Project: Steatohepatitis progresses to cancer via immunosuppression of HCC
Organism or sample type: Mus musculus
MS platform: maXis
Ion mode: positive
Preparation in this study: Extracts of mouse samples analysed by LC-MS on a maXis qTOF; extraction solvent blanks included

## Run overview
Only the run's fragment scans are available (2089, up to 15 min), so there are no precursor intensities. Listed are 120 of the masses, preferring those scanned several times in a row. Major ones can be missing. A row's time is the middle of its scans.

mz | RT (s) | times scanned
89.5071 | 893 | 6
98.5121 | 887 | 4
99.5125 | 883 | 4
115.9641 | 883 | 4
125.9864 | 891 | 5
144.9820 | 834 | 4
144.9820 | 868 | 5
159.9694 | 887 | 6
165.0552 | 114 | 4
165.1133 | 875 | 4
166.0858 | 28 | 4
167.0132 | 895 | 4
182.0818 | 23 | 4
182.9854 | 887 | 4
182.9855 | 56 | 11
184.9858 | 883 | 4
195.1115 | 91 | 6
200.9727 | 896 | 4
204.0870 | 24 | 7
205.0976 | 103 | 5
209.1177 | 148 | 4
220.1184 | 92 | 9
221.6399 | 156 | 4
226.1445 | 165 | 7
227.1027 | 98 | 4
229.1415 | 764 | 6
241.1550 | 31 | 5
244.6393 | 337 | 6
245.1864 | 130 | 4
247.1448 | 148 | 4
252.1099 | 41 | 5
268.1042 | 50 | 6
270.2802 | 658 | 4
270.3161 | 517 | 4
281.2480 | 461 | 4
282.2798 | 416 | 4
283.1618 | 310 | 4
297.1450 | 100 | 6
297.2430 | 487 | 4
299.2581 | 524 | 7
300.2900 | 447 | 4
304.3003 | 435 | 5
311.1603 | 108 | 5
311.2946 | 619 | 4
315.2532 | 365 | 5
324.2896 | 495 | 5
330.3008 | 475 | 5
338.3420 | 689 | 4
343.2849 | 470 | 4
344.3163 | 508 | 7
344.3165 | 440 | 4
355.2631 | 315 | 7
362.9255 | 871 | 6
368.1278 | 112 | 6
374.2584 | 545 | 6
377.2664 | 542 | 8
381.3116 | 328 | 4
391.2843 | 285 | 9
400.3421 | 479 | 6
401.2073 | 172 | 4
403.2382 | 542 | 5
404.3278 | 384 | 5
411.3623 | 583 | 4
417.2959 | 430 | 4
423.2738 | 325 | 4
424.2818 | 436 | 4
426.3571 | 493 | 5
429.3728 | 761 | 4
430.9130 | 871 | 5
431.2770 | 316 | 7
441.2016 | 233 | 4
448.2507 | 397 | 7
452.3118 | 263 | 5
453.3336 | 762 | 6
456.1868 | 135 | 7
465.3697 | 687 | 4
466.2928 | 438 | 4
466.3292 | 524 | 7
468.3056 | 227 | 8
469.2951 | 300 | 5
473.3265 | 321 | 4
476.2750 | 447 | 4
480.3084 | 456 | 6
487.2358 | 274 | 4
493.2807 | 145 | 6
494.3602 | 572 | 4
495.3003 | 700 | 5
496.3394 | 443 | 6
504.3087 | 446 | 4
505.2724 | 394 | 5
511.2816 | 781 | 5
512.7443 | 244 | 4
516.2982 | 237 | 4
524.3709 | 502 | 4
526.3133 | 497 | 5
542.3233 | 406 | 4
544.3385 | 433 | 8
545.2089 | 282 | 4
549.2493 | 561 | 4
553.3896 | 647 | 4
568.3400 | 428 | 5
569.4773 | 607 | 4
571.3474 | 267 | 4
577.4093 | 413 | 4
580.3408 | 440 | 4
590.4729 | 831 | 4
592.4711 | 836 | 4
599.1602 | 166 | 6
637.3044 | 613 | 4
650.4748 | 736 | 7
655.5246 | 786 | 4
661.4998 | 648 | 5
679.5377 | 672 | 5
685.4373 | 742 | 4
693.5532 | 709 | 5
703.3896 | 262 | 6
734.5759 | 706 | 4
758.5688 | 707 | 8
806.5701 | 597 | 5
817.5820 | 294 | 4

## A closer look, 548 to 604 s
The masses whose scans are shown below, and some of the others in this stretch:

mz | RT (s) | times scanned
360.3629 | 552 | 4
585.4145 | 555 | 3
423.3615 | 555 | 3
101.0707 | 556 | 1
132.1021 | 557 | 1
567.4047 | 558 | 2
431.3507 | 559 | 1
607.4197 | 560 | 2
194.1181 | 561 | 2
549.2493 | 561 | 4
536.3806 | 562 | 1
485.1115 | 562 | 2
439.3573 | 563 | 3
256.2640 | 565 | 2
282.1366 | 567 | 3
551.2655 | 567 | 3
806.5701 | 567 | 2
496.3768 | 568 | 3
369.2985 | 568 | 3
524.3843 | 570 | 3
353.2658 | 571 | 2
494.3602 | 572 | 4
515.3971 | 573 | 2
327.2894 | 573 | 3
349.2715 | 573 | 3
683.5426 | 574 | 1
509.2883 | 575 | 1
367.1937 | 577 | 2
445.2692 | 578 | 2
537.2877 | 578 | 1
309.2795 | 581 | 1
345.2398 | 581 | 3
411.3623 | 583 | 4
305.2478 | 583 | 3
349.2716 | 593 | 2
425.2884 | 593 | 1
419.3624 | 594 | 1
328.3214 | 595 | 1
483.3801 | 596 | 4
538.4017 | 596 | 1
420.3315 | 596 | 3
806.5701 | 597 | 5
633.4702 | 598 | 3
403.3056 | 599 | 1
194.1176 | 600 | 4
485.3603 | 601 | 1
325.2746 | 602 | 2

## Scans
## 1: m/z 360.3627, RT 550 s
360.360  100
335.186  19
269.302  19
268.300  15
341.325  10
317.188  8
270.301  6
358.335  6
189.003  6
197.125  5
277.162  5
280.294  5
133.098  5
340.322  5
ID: Ion formula probably C25H46N+.

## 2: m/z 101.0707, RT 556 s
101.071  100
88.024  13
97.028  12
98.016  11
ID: Ion formula probably C4H9N2O+. A better scan would help confirm this.

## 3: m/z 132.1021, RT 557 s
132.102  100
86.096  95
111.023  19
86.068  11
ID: C6H14NO2+; most likely C6H13NO2 as [M+H]+. No structure assigned. Confidence 0.94.
Fragment ions:
- 86.096 C5H12N+ (CH2O2 lost)
- 132.102 precursor

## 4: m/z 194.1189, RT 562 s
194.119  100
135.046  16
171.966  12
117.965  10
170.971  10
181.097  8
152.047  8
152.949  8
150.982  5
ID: Ion formula probably C11H16NO2+. A better scan would help confirm this.

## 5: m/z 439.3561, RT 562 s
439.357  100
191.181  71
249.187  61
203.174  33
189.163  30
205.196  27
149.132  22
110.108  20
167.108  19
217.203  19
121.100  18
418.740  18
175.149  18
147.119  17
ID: Ion formula C30H47O2+; adduct and structure open.

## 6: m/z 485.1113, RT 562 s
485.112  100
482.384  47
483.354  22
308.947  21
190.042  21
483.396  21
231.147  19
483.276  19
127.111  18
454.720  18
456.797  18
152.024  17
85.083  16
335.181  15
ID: Ion formula probably C23H21F3N2NaO3S+. This ion alone may not settle the call. Some main peaks are unassigned, so the spectrum may be mixed.

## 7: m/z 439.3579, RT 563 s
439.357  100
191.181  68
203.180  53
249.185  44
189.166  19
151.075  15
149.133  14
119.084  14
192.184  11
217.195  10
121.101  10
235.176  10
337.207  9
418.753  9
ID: Ion formula C30H47O2+; adduct and structure open. Confidence 1.00.
Fragment ions:
- 119.084 C9H11+
- 121.101 C9H13+
- 149.133 C11H17+
- 151.075 C9H11O2+
- 191.181 C14H23+
- 203.180 C15H23+
- 217.195 C16H25+
- 249.185 C16H25O2+ (C14H22 lost)
- 439.357 precursor

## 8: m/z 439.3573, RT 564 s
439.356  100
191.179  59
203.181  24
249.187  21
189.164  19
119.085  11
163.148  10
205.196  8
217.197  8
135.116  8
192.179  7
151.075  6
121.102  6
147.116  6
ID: Ion formula C30H47O2+; adduct and structure open. Confidence 1.00. Class: Prenol lipids.
Fragment ions:
- 119.085 C9H11+
- 121.102 C9H13+
- 135.116 C10H15+
- 147.116 C11H15+
- 151.075 C9H11O2+
- 163.148 C12H19+
- 189.164 C14H21+
- 191.179 C14H23+
- 203.181 C15H23+
- 205.196 C15H25+
- 217.197 C16H25+
- 249.187 C16H25O2+ (C14H22 lost)
- 439.356 precursor

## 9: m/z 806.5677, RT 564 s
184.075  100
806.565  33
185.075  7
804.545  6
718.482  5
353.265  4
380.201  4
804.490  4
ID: C46H81NO8P+; most likely C46H80NO8P as [M+H]+. No structure assigned. Confidence 0.83. Class: Glycerophospholipids.
Fragment ions:
- 353.265 C21H37O4+
- 718.482 C41H69NO7P+ (C5H12O lost)
- 806.565 precursor

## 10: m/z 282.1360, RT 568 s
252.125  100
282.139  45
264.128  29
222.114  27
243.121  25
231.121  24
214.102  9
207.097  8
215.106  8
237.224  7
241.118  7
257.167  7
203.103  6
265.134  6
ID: Mass differences fit CH2O to 252.125, C2H4O2 to 222.114.

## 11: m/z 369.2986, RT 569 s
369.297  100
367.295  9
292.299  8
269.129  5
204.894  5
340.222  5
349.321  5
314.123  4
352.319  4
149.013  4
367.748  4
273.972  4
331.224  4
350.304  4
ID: Ion formula probably C22H41O4+. A better scan would help confirm this.

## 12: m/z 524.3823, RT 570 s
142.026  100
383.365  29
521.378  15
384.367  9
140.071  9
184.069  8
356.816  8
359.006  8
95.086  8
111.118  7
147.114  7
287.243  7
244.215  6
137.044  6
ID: Ion formula probably C30H55NO4P+. A better scan would help confirm this. Confidence 0.61.
Fragment ions:
- 95.086 C7H11+
- 111.118 C8H15+
- 142.026 C2H9NO4P+
- 383.365 C28H47+ (C2H8NO4P lost)

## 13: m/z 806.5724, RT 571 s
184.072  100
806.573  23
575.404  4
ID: phosphatidylcholine; PC 38:6; C46H80NO8P; [M+H]+. Only the total of carbons and double bonds is known.
Fragment ions:
- 184.072 C5H15NO4P+
- 575.404 C31H60O7P+
- 806.573 precursor

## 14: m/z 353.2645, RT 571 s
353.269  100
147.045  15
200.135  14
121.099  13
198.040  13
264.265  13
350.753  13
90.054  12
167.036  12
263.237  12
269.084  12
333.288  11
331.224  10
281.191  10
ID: Ion formula probably C21H37O4+. A better scan would help confirm this.

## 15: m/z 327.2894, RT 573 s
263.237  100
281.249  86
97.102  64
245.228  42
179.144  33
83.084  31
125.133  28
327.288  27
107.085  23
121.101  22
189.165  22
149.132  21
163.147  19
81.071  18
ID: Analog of FA 18:2 ethyl ester; mass difference +18.0106, +H2O. Ion formula C20H39O3+. The scaffold is a hypothesis.
Fragment ions:
- 81.071 C6H9+
- 83.084 C6H11+
- 97.102 C7H13+
- 107.085 C8H11+
- 121.101 C9H13+
- 125.133 C9H17+
- 149.132 C11H17+
- 163.147 C12H19+
- 179.144 C12H19O+
- 245.228 C18H29+
- 263.237 C18H31O+
- 281.249 C18H33O2+ (C2H6O lost)
- 327.288 precursor

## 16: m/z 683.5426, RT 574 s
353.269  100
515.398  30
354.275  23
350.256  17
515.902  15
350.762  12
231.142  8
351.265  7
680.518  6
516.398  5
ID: Ion formula C38H76NaO8+; adduct and structure open. Confidence 0.99.
Fragment ions:
- 515.398 C29H55O7+

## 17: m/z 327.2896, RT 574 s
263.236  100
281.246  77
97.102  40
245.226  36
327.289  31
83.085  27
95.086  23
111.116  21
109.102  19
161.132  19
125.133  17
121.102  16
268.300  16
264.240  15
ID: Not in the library, but it fragments like FA 18:2 ethyl ester offset by +18.0106 = +H2O. Ion formula C20H39O3+. Suggests water added: a hydrated form, or a less dehydrated ion of the same compound. The formula is firmer than the structure.
Fragment ions:
- 83.085 C6H11+
- 95.086 C7H11+
- 97.102 C7H13+
- 109.102 C8H13+
- 111.116 C8H15+
- 121.102 C9H13+
- 125.133 C9H17+
- 161.132 C12H17+
- 245.226 C18H29+
- 263.236 C18H31O+
- 281.246 C18H33O2+ (C2H6O lost)
- 327.289 precursor

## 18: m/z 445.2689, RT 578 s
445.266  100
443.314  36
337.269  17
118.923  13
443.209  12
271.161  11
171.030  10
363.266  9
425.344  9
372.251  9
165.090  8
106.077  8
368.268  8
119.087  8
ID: Ion formula probably C21H43NaO6P+. This ion alone may not settle the call.

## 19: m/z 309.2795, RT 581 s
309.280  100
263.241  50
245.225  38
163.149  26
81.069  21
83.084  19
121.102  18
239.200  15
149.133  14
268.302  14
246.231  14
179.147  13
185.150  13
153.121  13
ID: Ion formula C20H37O2+; adduct and structure open.

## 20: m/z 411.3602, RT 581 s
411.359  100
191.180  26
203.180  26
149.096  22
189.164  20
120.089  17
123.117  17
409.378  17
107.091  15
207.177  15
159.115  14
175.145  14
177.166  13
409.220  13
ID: Ion formula probably C29H47O+.

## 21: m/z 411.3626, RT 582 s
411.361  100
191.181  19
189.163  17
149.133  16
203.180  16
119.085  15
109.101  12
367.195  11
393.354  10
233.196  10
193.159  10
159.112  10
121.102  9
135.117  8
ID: Ion formula C29H47O+; adduct and structure open. Confidence 0.96.
Fragment ions:
- 109.101 C8H13+
- 119.085 C9H11+
- 121.102 C9H13+
- 135.117 C10H15+
- 149.133 C11H17+
- 189.163 C14H21+
- 191.181 C14H23+
- 193.159 C13H21O+
- 203.180 C15H23+
- 393.354 C29H45+ (H2O lost)
- 411.361 precursor

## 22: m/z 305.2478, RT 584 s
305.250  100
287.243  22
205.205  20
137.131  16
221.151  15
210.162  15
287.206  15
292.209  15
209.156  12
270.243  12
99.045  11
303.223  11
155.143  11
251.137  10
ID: Ion formula probably C20H33O2+.

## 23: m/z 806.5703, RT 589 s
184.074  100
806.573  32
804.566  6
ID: Lipid: PC 38:6 (C46H80NO8P, [M+H]+).

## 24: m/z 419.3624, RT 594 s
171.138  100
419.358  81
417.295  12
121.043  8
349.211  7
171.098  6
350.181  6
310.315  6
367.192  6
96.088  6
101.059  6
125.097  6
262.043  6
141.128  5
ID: Tentative formulas, best first: C26H47N2O2+, score 0.79. The first would be C26H46N2O2 as [M+H]+. If C26H47N2O2+: fragments: 171.138 C10H19O2+, 141.128 C9H17O+, 125.097 C8H13O+, 101.059 C5H9O2+.

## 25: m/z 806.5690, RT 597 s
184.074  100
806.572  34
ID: phosphatidylcholine; PC 38:6; C46H80NO8P; [M+H]+.

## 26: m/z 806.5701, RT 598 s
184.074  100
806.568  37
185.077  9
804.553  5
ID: PC 38:6, C46H80NO8P, [M+H]+; phosphatidylcholine by its class-specific fragments.

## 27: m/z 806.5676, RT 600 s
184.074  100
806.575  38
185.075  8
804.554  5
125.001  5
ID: Lipid: PC 38:6 (C46H80NO8P, [M+H]+).
Fragment ions:
- 125.001 C2H6O4P+
- 806.575 precursor

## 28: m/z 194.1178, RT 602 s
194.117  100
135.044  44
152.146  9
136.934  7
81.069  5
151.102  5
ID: Ion formula C11H16NO2+; adduct and structure open. Confidence 0.91.
Fragment ions:
- 81.069 C6H9+ (C5H7NO2 lost)
- 135.044 C8H7O2+ (C3H9N lost)
- 194.117 precursor

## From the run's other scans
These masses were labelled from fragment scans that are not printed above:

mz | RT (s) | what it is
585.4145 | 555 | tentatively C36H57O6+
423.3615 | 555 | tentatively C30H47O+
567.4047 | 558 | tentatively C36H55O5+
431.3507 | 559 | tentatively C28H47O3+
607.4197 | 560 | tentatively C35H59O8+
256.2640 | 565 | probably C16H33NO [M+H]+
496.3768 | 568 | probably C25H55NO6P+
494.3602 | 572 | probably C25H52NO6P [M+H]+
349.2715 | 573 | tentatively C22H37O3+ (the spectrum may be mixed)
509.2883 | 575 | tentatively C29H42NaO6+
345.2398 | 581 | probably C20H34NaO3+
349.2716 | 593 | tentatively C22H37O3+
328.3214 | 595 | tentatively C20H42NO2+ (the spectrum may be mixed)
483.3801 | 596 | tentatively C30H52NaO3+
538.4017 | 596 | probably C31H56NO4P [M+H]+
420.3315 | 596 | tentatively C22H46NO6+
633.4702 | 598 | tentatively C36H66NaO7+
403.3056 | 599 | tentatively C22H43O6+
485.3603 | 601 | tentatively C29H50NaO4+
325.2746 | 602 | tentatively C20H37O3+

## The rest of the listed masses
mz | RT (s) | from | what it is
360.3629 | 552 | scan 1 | tentatively C25H46N+
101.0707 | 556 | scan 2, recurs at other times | tentatively C4H9N2O+ (perhaps background, or a peak's tail)
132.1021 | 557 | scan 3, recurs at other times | probably C6H13NO2 [M+H]+ (perhaps background, or a peak's tail)
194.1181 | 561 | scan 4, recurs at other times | tentatively C11H16NO2+ (perhaps background, or a peak's tail)
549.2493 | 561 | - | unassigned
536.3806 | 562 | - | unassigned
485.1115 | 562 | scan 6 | tentatively C23H21F3N2NaO3S+ (the spectrum may be mixed)
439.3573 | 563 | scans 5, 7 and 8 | probably C30H47O2+
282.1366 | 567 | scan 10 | unassigned
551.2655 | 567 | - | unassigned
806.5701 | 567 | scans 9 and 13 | PC 38:6, C46H80NO8P [M+H]+
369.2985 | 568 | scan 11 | tentatively C22H41O4+
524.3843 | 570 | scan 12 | tentatively C30H55NO4P+
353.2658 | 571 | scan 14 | tentatively C21H37O4+
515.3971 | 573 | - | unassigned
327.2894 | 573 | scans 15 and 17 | C20H39O3+
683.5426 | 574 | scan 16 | C38H76NaO8+
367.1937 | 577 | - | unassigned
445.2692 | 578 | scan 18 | tentatively C21H43NaO6P+
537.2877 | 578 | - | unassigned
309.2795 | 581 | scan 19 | probably C20H37O2+
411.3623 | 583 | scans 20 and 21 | tentatively C29H47O+
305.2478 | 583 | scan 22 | tentatively C20H33O2+
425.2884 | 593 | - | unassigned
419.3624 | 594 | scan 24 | unassigned
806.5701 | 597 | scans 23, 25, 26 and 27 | PC 38:6, C46H80NO8P [M+H]+
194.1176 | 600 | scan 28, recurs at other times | C11H16NO2+ (perhaps background, or a peak's tail)